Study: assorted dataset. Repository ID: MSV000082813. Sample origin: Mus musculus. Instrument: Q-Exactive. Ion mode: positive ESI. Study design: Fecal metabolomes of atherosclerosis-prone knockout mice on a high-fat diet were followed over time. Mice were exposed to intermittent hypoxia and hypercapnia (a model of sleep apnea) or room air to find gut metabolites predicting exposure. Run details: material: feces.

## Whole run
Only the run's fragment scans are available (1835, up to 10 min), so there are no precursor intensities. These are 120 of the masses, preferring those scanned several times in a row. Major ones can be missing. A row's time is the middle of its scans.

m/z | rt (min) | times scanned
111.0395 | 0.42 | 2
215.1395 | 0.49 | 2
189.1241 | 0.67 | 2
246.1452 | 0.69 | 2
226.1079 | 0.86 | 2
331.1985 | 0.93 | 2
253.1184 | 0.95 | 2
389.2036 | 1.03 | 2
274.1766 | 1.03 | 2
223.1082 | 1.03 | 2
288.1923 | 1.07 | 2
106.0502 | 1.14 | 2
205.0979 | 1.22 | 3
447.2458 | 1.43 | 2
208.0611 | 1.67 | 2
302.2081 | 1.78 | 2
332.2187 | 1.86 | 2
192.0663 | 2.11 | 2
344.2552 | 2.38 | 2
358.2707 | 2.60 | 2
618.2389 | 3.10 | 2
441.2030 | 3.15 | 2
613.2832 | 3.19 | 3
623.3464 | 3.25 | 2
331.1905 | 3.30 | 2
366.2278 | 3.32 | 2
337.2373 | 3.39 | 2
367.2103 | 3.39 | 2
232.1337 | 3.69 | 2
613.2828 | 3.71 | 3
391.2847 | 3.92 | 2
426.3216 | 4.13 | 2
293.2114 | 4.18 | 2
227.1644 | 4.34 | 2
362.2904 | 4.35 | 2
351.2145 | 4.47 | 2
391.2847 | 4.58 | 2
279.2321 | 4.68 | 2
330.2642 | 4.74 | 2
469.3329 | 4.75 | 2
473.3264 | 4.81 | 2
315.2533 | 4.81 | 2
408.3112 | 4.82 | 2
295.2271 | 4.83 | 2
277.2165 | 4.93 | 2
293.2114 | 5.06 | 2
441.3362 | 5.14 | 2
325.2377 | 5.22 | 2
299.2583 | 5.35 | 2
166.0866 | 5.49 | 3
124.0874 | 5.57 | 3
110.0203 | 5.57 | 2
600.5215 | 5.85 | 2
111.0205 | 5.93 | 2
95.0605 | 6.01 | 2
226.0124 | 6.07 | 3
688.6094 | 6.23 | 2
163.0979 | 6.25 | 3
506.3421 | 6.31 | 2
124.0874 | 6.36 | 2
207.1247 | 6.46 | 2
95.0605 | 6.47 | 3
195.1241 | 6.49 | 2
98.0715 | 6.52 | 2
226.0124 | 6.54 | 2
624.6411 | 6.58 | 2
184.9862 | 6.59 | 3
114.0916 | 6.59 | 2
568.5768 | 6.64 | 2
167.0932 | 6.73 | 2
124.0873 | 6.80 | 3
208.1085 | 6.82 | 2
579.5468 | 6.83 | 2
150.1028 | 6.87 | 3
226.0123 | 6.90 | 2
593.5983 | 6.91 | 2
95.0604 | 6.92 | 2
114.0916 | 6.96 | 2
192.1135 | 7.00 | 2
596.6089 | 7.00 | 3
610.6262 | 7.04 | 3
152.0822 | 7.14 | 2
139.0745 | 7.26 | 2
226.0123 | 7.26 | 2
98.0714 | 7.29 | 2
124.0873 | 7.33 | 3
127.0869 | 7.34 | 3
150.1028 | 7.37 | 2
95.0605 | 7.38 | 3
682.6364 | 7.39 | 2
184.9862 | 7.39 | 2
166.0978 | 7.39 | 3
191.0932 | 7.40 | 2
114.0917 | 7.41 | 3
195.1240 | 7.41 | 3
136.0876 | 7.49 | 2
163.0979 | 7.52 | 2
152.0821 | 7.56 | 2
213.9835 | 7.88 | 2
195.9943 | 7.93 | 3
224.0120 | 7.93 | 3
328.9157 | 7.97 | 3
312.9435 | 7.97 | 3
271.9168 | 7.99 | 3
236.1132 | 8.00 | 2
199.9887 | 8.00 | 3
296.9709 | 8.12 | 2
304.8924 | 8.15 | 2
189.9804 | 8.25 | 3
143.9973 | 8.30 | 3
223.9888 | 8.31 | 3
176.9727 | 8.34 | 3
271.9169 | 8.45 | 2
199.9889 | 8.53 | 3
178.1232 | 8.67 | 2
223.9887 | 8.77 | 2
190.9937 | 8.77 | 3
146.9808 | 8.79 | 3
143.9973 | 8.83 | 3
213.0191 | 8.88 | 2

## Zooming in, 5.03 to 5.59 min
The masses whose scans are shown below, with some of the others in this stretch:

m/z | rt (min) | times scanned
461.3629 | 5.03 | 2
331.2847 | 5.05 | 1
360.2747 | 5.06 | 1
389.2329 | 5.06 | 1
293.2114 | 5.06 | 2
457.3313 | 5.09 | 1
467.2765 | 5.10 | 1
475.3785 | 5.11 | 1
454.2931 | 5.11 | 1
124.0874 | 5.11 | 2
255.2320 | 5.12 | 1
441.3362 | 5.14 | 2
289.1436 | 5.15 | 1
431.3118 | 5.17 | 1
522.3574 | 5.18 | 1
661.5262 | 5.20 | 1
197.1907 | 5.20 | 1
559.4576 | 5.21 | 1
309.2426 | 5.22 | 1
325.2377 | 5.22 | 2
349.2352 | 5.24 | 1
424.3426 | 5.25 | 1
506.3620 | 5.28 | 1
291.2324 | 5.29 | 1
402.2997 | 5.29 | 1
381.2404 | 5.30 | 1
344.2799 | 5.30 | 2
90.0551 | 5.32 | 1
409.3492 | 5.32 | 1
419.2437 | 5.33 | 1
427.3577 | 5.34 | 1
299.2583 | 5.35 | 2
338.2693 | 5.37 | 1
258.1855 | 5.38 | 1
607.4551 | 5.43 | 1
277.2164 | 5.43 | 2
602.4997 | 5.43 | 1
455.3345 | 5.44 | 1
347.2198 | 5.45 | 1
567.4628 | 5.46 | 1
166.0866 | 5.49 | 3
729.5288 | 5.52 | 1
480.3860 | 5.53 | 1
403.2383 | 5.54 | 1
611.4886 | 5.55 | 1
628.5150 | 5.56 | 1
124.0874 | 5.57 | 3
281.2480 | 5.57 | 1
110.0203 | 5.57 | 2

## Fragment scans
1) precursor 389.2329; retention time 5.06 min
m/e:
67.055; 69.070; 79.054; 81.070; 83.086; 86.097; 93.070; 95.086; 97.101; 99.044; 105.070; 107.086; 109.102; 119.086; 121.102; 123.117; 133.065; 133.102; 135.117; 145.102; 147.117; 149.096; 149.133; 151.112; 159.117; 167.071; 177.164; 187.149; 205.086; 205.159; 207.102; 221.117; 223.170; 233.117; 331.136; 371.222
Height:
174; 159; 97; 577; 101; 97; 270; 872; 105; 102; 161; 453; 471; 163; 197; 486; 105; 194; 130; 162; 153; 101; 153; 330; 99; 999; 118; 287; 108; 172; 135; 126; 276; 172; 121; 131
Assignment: The ion is C23H33O5+.
Peaks: 371.222 C23H31O4+ (H2O lost); 233.117 C14H17O3+; 223.170 C14H23O2+; 221.117 C13H17O3+; 207.102 C12H15O3+; 205.159 C14H21O+; 205.086 C12H13O3+; 187.149 C14H19+; 177.164 C13H21+; 167.071 C9H11O3+; 159.117 C12H15+; 151.112 C10H15O+; 149.133 C11H17+; 149.096 C10H13O+; 147.117 C11H15+; 145.102 C11H13+; 135.117 C10H15+; 133.102 C10H13+; 133.065 C9H9O+; 123.117 C9H15+; 121.102 C9H13+; 119.086 C9H11+; 109.102 C8H13+; 107.086 C8H11+; 105.070 C8H9+; 99.044 C5H7O2+; 97.101 C7H13+; 95.086 C7H11+; 93.070 C7H9+; 83.086 C6H11+; 81.070 C6H9+; 79.054 C6H7+; 69.070 C5H9+; 67.055 C5H7+

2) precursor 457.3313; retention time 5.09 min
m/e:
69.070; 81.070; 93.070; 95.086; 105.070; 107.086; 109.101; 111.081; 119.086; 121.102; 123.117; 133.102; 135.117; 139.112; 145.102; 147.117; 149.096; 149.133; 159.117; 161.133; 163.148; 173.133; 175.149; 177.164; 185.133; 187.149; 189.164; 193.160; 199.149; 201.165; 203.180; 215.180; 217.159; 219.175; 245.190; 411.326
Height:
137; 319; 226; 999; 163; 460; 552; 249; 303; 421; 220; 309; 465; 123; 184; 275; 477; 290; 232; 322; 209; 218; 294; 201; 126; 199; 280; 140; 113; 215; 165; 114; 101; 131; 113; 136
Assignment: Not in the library, but it fragments like a known compound (CC(=CCCC(C)C1CCC2(C)C3=CCC4C(C)(C)C(=O)CCC4(C)C3CCC12C)C(=O)O) offset by +1.9793 = +O -CH2. Ion C29H45O4+, neutral C29H44O4. The formula is firmer than the structure.
Peaks: 217.159 C15H21O+; 215.180 C16H23+; 203.180 C15H23+; 201.165 C15H21+; 199.149 C15H19+; 189.164 C14H21+; 187.149 C14H19+; 175.149 C13H19+; 173.133 C13H17+; 163.148 C12H19+; 161.133 C12H17+; 159.117 C12H15+; 149.133 C11H17+; 149.096 C10H13O+; 147.117 C11H15+; 145.102 C11H13+; 139.112 C9H15O+; 135.117 C10H15+; 133.102 C10H13+; 123.117 C9H15+; 121.102 C9H13+; 119.086 C9H11+; 111.081 C7H11O+; 109.101 C8H13+; 107.086 C8H11+; 105.070 C8H9+; 95.086 C7H11+; 93.070 C7H9+; 81.070 C6H9+; 69.070 C5H9+

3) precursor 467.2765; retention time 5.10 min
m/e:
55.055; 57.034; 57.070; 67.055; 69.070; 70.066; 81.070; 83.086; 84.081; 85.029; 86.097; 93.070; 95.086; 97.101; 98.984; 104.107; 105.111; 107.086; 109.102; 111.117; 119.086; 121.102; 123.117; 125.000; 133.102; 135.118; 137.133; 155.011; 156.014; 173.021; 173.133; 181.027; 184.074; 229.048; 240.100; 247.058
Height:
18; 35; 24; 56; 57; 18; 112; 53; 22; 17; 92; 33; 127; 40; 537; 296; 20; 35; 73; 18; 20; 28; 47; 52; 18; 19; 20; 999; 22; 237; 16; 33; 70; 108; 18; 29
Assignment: The ion is C22H44O8P+.
Peaks: 229.048 C6H14O7P+; 173.021 C3H10O6P+; 155.011 C3H8O5P+; 125.000 C2H6O4P+; 123.117 C9H15+; 109.102 C8H13+; 98.984 H4O4P+; 97.101 C7H13+; 95.086 C7H11+; 83.086 C6H11+; 81.070 C6H9+; 69.070 C5H9+; 67.055 C5H7+

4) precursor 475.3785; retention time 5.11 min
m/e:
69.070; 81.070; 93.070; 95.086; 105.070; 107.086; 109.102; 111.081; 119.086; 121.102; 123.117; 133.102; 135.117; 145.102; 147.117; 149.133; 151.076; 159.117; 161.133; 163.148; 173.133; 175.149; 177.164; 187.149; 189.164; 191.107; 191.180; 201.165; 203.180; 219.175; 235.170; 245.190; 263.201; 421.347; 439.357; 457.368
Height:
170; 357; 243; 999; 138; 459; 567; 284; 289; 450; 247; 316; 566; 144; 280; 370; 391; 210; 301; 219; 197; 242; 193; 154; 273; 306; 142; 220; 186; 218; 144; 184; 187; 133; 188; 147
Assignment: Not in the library, but it fragments like Uvaol (CC1CCC2(CO)CCC3(C)C(=CCC4C5(C)CCC(O)C(C)(C)C5CCC43C)C2C1C) offset by +31.9898 = +O2. Likely C30H50O4, observed as [M+H]+. Probably two more oxygens; the site is not known. The scaffold is a hypothesis.
Peaks: 235.170 C15H23O2+; 203.180 C15H23+; 201.165 C15H21+; 191.180 C14H23+; 191.107 C12H15O2+; 189.164 C14H21+; 187.149 C14H19+; 177.164 C13H21+; 175.149 C13H19+; 173.133 C13H17+; 163.148 C12H19+; 161.133 C12H17+; 159.117 C12H15+; 151.076 C9H11O2+; 149.133 C11H17+; 147.117 C11H15+; 145.102 C11H13+; 135.117 C10H15+; 133.102 C10H13+; 123.117 C9H15+; 121.102 C9H13+; 119.086 C9H11+; 109.102 C8H13+; 107.086 C8H11+; 105.070 C8H9+; 95.086 C7H11+; 93.070 C7H9+; 81.070 C6H9+; 69.070 C5H9+

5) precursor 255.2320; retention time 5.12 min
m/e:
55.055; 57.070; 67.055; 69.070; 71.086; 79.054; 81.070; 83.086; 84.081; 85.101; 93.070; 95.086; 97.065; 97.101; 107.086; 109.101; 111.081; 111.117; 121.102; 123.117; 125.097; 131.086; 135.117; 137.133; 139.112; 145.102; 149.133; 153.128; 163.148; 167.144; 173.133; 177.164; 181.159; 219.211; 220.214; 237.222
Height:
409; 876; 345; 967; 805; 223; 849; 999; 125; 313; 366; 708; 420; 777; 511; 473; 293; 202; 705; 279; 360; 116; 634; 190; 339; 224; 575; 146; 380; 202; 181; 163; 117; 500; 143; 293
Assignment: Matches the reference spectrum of FA 16:1: C16H30O2, ion [M+H]+. The chain is known only by its carbons and double bonds. Belongs to fatty acid.
Peaks: 219.211 C16H27+ (2 H2O lost); 167.144 C11H19O+ (C5H12O lost); 153.128 C10H17O+; 139.112 C9H15O+; 137.133 C10H17+; 135.117 C10H15+; 125.097 C8H13O+; 123.117 C9H15+; 121.102 C9H13+; 111.117 C8H15+; 111.081 C7H11O+; 109.101 C8H13+; 107.086 C8H11+; 97.101 C7H13+; 97.065 C6H9O+; 95.086 C7H11+; 93.070 C7H9+; 85.101 C6H13+; 83.086 C6H11+; 81.070 C6H9+; 79.054 C6H7+; 71.086 C5H11+; 69.070 C5H9+; 67.055 C5H7+; 57.070 C4H9+; 55.055 C4H7+

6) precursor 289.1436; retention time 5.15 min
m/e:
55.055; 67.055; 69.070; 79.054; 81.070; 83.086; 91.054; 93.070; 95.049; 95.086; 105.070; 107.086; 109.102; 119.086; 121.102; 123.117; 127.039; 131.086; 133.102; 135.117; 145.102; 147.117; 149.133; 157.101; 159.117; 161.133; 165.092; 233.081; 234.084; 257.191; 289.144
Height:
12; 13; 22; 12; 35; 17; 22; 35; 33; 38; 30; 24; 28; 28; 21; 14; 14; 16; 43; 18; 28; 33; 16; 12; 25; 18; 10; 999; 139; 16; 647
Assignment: C17H21O4+; most likely C17H20O4 as [M+H]+. No structure assigned.
Peaks: 289.144 C17H21O4+ precursor; 233.081 C13H13O4+ (C4H8 lost); 133.102 C10H13+

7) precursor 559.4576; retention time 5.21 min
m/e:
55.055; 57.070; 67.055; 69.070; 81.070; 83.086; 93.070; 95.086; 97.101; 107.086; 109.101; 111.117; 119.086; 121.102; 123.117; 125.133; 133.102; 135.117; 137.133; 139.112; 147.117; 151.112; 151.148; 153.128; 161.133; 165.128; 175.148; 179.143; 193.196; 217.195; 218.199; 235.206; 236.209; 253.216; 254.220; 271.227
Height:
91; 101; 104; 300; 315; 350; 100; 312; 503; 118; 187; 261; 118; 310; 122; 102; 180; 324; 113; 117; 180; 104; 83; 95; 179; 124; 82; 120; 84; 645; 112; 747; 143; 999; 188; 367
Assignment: The ion is C32H63O7+.
Peaks: 271.227 C16H31O3+; 253.216 C16H29O2+; 235.206 C16H27O+; 217.195 C16H25+; 193.196 C14H25+; 179.143 C12H19O+; 175.148 C13H19+; 165.128 C11H17O+; 161.133 C12H17+; 153.128 C10H17O+; 151.148 C11H19+; 151.112 C10H15O+; 147.117 C11H15+; 139.112 C9H15O+; 137.133 C10H17+; 135.117 C10H15+; 133.102 C10H13+; 125.133 C9H17+; 123.117 C9H15+; 121.102 C9H13+; 119.086 C9H11+; 111.117 C8H15+; 109.101 C8H13+; 107.086 C8H11+; 97.101 C7H13+; 95.086 C7H11+; 93.070 C7H9+; 83.086 C6H11+; 81.070 C6H9+; 69.070 C5H9+; 67.055 C5H7+; 57.070 C4H9+; 55.055 C4H7+

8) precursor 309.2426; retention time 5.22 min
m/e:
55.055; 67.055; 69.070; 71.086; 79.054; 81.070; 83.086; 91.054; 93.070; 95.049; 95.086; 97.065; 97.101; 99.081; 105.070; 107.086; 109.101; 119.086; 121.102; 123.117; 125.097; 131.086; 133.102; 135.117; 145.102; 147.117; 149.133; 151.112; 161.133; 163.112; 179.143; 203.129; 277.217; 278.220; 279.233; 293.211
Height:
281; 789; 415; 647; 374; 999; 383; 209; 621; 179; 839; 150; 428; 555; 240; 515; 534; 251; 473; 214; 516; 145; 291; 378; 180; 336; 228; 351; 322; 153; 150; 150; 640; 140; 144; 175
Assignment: The ion is C19H33O3+. Likely class: Fatty Acyls.
Peaks: 293.211 C18H29O3+ (CH4 lost); 279.233 C18H31O2+ (CH2O lost); 277.217 C18H29O2+ (CH4O lost); 179.143 C12H19O+; 163.112 C11H15O+; 161.133 C12H17+; 151.112 C10H15O+; 149.133 C11H17+; 147.117 C11H15+; 145.102 C11H13+; 135.117 C10H15+; 133.102 C10H13+; 131.086 C10H11+; 125.097 C8H13O+; 123.117 C9H15+; 121.102 C9H13+; 119.086 C9H11+; 109.101 C8H13+; 107.086 C8H11+; 105.070 C8H9+; 99.081 C6H11O+; 97.101 C7H13+; 97.065 C6H9O+; 95.086 C7H11+; 95.049 C6H7O+; 93.070 C7H9+; 91.054 C7H7+; 83.086 C6H11+; 81.070 C6H9+; 79.054 C6H7+; 71.086 C5H11+; 69.070 C5H9+; 67.055 C5H7+; 55.055 C4H7+

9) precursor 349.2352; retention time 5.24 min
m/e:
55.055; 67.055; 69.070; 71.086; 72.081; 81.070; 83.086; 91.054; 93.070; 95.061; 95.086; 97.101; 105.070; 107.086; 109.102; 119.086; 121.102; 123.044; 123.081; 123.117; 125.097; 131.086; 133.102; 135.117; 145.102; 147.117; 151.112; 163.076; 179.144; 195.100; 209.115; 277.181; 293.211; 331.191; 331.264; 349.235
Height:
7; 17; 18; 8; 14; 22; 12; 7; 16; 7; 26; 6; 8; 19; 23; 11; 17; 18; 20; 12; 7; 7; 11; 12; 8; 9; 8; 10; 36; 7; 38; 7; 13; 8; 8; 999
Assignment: The ion is C19H34NaO4+. Another ion of the same compound would help confirm this.
Peaks: 349.235 C19H34NaO4+ precursor; 293.211 C18H29O3+; 209.115 C10H18NaO3+; 195.100 C9H16NaO3+; 179.144 C12H19O+; 163.076 C10H11O2+; 151.112 C10H15O+; 147.117 C11H15+; 145.102 C11H13+; 135.117 C10H15+; 133.102 C10H13+; 131.086 C10H11+; 125.097 C8H13O+; 123.117 C9H15+; 123.081 C8H11O+; 123.044 C7H7O2+; 121.102 C9H13+; 119.086 C9H11+; 109.102 C8H13+; 107.086 C8H11+; 105.070 C8H9+; 97.101 C7H13+; 95.086 C7H11+; 93.070 C7H9+; 91.054 C7H7+; 83.086 C6H11+; 81.070 C6H9+; 71.086 C5H11+; 69.070 C5H9+; 67.055 C5H7+; 55.055 C4H7+

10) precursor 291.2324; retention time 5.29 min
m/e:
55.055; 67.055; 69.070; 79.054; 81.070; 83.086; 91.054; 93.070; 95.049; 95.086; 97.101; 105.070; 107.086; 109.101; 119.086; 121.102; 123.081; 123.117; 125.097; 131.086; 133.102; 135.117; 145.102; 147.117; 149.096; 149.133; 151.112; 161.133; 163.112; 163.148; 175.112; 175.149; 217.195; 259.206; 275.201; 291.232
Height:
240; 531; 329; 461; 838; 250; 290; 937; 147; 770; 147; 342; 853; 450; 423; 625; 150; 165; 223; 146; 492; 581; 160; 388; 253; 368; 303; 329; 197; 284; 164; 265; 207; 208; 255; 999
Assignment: The ion is C19H31O2+. Likely class: Fatty Acyls.
Peaks: 291.232 C19H31O2+ precursor; 275.201 C18H27O2+ (CH4 lost); 259.206 C18H27O+ (CH4O lost); 217.195 C16H25+ (C3H6O2 lost); 175.149 C13H19+; 175.112 C12H15O+; 163.148 C12H19+; 163.112 C11H15O+; 161.133 C12H17+; 151.112 C10H15O+; 149.133 C11H17+; 149.096 C10H13O+; 147.117 C11H15+; 145.102 C11H13+; 135.117 C10H15+; 133.102 C10H13+; 131.086 C10H11+; 125.097 C8H13O+; 123.117 C9H15+; 123.081 C8H11O+; 121.102 C9H13+; 119.086 C9H11+; 109.101 C8H13+; 107.086 C8H11+; 105.070 C8H9+; 97.101 C7H13+; 95.086 C7H11+; 95.049 C6H7O+; 93.070 C7H9+; 91.054 C7H7+; 83.086 C6H11+; 81.070 C6H9+; 79.054 C6H7+; 69.070 C5H9+; 67.055 C5H7+; 55.055 C4H7+

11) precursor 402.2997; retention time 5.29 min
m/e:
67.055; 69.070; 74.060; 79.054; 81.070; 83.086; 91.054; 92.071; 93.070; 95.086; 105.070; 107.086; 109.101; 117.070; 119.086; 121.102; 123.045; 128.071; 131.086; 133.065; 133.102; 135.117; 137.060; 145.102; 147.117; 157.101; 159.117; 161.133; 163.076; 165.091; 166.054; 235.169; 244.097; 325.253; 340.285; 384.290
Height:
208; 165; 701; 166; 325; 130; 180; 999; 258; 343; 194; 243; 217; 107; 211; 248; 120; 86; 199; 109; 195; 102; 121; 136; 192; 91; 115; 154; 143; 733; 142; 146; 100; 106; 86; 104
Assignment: A weak lead: FA 22:6 amide of serinol, C25H39NO3, [M+H]+.
Peaks: 384.290 C25H38NO2+ (H2O lost); 325.253 C23H33O+ (C2H7NO2 lost); 235.169 C15H23O2+; 165.091 C10H13O2+; 163.076 C10H11O2+; 161.133 C12H17+; 159.117 C12H15+; 157.101 C12H13+; 147.117 C11H15+; 145.102 C11H13+; 137.060 C8H9O2+; 135.117 C10H15+; 133.102 C10H13+; 133.065 C9H9O+; 131.086 C10H11+; 128.071 C6H10NO2+; 123.045 C7H7O2+; 121.102 C9H13+; 119.086 C9H11+; 117.070 C9H9+; 109.101 C8H13+; 107.086 C8H11+; 105.070 C8H9+; 95.086 C7H11+; 93.070 C7H9+; 92.071 C3H10NO2+; 91.054 C7H7+; 83.086 C6H11+; 81.070 C6H9+; 79.054 C6H7+; 74.060 C3H8NO+; 69.070 C5H9+; 67.055 C5H7+

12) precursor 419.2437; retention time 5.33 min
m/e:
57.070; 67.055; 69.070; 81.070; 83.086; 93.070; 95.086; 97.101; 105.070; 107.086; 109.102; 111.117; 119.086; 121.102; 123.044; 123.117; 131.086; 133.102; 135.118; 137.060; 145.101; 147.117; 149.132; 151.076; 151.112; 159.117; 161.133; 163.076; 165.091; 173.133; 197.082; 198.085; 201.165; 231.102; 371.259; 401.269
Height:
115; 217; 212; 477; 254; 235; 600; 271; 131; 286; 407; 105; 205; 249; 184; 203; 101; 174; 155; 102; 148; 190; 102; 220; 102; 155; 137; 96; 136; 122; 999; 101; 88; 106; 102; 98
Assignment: Tentative composition C24H35O6+.
Peaks: 231.102 C14H15O3+; 201.165 C15H21+; 197.082 C10H13O4+; 173.133 C13H17+; 165.091 C10H13O2+; 163.076 C10H11O2+; 161.133 C12H17+; 159.117 C12H15+; 151.112 C10H15O+; 151.076 C9H11O2+; 149.132 C11H17+; 147.117 C11H15+; 145.101 C11H13+; 137.060 C8H9O2+; 135.118 C10H15+; 133.102 C10H13+; 131.086 C10H11+; 123.117 C9H15+; 123.044 C7H7O2+; 121.102 C9H13+; 119.086 C9H11+; 111.117 C8H15+; 109.102 C8H13+; 107.086 C8H11+; 105.070 C8H9+; 97.101 C7H13+; 95.086 C7H11+; 93.070 C7H9+; 83.086 C6H11+; 81.070 C6H9+; 69.070 C5H9+; 67.055 C5H7+; 57.070 C4H9+

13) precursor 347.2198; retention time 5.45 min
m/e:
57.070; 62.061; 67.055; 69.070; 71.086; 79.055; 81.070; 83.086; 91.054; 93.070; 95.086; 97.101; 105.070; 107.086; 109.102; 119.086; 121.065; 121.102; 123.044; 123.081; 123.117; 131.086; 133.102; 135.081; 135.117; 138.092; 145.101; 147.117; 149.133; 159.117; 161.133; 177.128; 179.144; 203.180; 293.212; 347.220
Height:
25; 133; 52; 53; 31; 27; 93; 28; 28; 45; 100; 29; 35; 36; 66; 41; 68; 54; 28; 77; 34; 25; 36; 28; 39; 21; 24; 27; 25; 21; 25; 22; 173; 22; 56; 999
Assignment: C19H32NaO4+; most likely C19H32O4 as [M+Na]+. No structure assigned. Another ion of the same compound would help confirm this.
Peaks: 347.220 C19H32NaO4+ precursor; 293.212 C18H29O3+ (CH3NaO lost); 203.180 C15H23+; 179.144 C12H19O+; 177.128 C12H17O+; 161.133 C12H17+; 159.117 C12H15+; 149.133 C11H17+; 147.117 C11H15+; 145.101 C11H13+; 135.117 C10H15+; 135.081 C9H11O+; 133.102 C10H13+; 131.086 C10H11+; 123.117 C9H15+; 123.081 C8H11O+; 123.044 C7H7O2+; 121.102 C9H13+; 121.065 C8H9O+; 119.086 C9H11+; 109.102 C8H13+; 107.086 C8H11+; 105.070 C8H9+; 97.101 C7H13+; 95.086 C7H11+; 93.070 C7H9+; 91.054 C7H7+; 83.086 C6H11+; 81.070 C6H9+; 79.055 C6H7+; 71.086 C5H11+; 69.070 C5H9+; 67.055 C5H7+; 57.070 C4H9+

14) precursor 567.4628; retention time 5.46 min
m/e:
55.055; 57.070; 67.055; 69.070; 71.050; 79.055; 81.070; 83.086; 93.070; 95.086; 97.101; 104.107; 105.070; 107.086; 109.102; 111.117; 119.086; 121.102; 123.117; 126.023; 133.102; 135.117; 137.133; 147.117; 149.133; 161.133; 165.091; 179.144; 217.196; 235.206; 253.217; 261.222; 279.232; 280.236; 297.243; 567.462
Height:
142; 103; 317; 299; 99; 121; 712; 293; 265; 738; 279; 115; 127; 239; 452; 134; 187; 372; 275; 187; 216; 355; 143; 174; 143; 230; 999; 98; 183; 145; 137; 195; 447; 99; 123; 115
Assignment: Tentative composition C34H63O6+.
Peaks: 567.462 C34H63O6+ precursor; 297.243 C18H33O3+; 279.232 C18H31O2+; 261.222 C18H29O+; 253.217 C16H29O2+; 235.206 C16H27O+; 217.196 C16H25+; 179.144 C12H19O+; 165.091 C10H13O2+; 161.133 C12H17+; 149.133 C11H17+; 147.117 C11H15+; 137.133 C10H17+; 135.117 C10H15+; 133.102 C10H13+; 123.117 C9H15+; 121.102 C9H13+; 119.086 C9H11+; 111.117 C8H15+; 109.102 C8H13+; 107.086 C8H11+; 105.070 C8H9+; 97.101 C7H13+; 95.086 C7H11+; 93.070 C7H9+; 83.086 C6H11+; 81.070 C6H9+; 79.055 C6H7+; 71.050 C4H7O+; 69.070 C5H9+; 67.055 C5H7+; 57.070 C4H9+; 55.055 C4H7+

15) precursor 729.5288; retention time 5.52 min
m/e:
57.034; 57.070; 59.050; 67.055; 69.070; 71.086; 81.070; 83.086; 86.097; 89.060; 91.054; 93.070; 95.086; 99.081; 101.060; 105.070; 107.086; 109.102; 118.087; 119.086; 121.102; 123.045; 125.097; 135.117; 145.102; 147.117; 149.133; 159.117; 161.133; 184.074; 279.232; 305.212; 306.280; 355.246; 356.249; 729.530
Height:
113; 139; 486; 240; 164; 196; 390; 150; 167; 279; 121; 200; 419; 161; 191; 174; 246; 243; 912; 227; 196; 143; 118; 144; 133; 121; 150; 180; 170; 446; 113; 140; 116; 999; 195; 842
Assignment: Low-mass fragments fit 161.133 C12H17+, 159.117 C12H15+, 149.133 C11H17+, 147.117 C11H15+, 145.102 C11H13+, 135.117 C10H15+, 125.097 C8H13O+, 123.045 C7H7O2+, 121.102 C9H13+, 119.086 C9H11+, 118.087 C5H12NO2+, 109.102 C8H13+, 107.086 C8H11+, 105.070 C8H9+, 101.060 C5H9O2+, 99.081 C6H11O+, 95.086 C7H11+, 93.070 C7H9+, 91.054 C7H7+, 89.060 C4H9O2+, 86.097 C5H12N+, 83.086 C6H11+, 81.070 C6H9+, 71.086 C5H11+, 69.070 C5H9+, 67.055 C5H7+, 59.050 C3H7O+, 57.070 C4H9+, 57.034 C3H5O+. Commonly read as 89.060 (polyethylene glycol unit), though other structures fit. No confident formula. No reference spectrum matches.

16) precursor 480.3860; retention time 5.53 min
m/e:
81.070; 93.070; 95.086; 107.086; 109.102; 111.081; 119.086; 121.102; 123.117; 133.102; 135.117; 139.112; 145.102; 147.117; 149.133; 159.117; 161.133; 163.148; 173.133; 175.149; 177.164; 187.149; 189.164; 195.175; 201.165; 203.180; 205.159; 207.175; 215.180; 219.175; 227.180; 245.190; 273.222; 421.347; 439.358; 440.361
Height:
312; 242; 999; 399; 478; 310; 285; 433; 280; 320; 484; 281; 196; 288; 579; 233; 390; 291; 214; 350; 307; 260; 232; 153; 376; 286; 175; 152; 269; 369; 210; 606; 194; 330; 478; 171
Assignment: Tentative composition C32H50NO2+.
Peaks: 439.358 C30H47O2+ (C2H3N lost); 421.347 C30H45O+ (C2H5NO lost); 273.222 C19H29O+; 245.190 C17H25O+; 227.180 C17H23+; 219.175 C15H23O+; 215.180 C16H23+; 207.175 C14H23O+; 205.159 C14H21O+; 203.180 C15H23+; 201.165 C15H21+; 195.175 C13H23O+; 189.164 C14H21+; 187.149 C14H19+; 177.164 C13H21+; 175.149 C13H19+; 173.133 C13H17+; 163.148 C12H19+; 161.133 C12H17+; 159.117 C12H15+; 149.133 C11H17+; 147.117 C11H15+; 145.102 C11H13+; 139.112 C9H15O+; 135.117 C10H15+; 133.102 C10H13+; 123.117 C9H15+; 121.102 C9H13+; 119.086 C9H11+; 111.081 C7H11O+; 109.102 C8H13+; 107.086 C8H11+; 95.086 C7H11+; 93.070 C7H9+; 81.070 C6H9+

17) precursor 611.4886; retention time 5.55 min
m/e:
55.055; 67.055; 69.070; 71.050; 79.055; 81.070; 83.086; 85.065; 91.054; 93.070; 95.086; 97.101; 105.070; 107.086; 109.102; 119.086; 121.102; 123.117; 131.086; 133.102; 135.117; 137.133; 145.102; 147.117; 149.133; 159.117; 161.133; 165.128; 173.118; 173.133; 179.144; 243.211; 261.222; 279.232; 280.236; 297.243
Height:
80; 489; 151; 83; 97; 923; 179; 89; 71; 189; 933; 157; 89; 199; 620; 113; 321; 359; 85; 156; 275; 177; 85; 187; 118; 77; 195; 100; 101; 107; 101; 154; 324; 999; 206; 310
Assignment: Tentative composition C36H67O7+.
Candidates for C36H68O8 [M+H-H2O]+, with the chance of each: CCCCCC=CCC(O)C(O)CCCCCCCC(=O)OC(CCCCCCCC(=O)O)C(O)CCCCCCCCO (in silico): 7%; CCCCCC=CCC(O)C(O)CCCCCCCC(=O)OC(CCCCCCCC(=O)O)C(O)CC(O)CCCCCC (in silico): 6%; none of these: 87%
Peaks: 297.243 C18H33O3+; 279.232 C18H31O2+; 261.222 C18H29O+; 243.211 C18H27+; 179.144 C12H19O+; 173.133 C13H17+; 173.118 C9H17O3+; 165.128 C11H17O+; 161.133 C12H17+; 159.117 C12H15+; 149.133 C11H17+; 147.117 C11H15+; 145.102 C11H13+; 137.133 C10H17+; 135.117 C10H15+; 133.102 C10H13+; 131.086 C10H11+; 123.117 C9H15+; 121.102 C9H13+; 119.086 C9H11+; 109.102 C8H13+; 107.086 C8H11+; 105.070 C8H9+; 97.101 C7H13+; 95.086 C7H11+; 93.070 C7H9+; 91.054 C7H7+; 85.065 C5H9O+; 83.086 C6H11+; 81.070 C6H9+; 79.055 C6H7+; 71.050 C4H7O+; 69.070 C5H9+; 67.055 C5H7+; 55.055 C4H7+

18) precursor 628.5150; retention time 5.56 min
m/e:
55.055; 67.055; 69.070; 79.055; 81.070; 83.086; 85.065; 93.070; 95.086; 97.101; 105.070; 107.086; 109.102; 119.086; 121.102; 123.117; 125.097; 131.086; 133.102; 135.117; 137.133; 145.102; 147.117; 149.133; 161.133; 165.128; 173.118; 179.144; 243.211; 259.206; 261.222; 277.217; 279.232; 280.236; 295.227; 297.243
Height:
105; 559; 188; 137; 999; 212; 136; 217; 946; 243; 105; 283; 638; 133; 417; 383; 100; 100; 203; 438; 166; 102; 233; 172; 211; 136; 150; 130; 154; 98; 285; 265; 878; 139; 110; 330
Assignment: The ion is C36H70NO7+.
Peaks: 297.243 C18H33O3+; 295.227 C18H31O3+; 279.232 C18H31O2+; 277.217 C18H29O2+; 261.222 C18H29O+; 259.206 C18H27O+; 243.211 C18H27+; 179.144 C12H19O+; 173.118 C9H17O3+; 165.128 C11H17O+; 161.133 C12H17+; 149.133 C11H17+; 147.117 C11H15+; 145.102 C11H13+; 137.133 C10H17+; 135.117 C10H15+; 133.102 C10H13+; 131.086 C10H11+; 125.097 C8H13O+; 123.117 C9H15+; 121.102 C9H13+; 119.086 C9H11+; 109.102 C8H13+; 107.086 C8H11+; 105.070 C8H9+; 97.101 C7H13+; 95.086 C7H11+; 93.070 C7H9+; 85.065 C5H9O+; 83.086 C6H11+; 81.070 C6H9+; 79.055 C6H7+; 69.070 C5H9+; 67.055 C5H7+; 55.055 C4H7+

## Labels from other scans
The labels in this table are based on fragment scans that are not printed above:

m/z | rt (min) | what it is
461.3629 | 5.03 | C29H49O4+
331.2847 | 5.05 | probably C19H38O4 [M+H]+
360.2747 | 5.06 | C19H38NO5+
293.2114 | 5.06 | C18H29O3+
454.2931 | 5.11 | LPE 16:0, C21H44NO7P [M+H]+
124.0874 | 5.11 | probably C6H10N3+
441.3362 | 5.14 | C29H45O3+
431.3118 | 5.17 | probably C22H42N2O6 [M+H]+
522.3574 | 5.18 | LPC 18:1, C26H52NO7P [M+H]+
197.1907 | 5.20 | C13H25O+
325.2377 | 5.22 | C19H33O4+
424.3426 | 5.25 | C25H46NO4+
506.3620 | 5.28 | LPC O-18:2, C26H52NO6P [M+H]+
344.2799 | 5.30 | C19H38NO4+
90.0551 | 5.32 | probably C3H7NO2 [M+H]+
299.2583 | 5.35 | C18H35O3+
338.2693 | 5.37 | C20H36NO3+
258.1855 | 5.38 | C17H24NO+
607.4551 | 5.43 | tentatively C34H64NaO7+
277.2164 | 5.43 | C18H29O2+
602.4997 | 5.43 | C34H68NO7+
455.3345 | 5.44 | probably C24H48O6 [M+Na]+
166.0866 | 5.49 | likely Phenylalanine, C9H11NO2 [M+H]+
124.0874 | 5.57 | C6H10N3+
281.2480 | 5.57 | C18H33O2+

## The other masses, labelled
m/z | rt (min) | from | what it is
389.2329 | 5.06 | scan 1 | C23H33O5+
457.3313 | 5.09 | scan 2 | C29H45O4+
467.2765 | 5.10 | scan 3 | C22H44O8P+
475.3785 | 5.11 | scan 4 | probably C30H50O4 [M+H]+
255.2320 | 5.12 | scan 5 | putatively FA 16:1, C16H30O2 [M+H]+
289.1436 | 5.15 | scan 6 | probably C17H20O4 [M+H]+
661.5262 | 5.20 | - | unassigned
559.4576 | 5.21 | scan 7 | C32H63O7+
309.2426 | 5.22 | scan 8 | C19H33O3+
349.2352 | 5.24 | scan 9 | probably C19H34NaO4+
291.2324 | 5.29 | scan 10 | C19H31O2+
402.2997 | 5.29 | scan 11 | tentatively FA 22:6 amide of serinol, C25H39NO3 [M+H]+
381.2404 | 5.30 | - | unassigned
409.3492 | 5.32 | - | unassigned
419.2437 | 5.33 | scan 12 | tentatively C24H35O6+
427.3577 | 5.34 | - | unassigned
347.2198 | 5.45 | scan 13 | probably C19H32O4 [M+Na]+
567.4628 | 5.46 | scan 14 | tentatively C34H63O6+
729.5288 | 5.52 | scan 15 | unassigned
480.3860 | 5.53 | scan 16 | tentatively C32H50NO2+
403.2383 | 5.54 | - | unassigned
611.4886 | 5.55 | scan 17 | tentatively C36H67O7+
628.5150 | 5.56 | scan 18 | C36H70NO7+
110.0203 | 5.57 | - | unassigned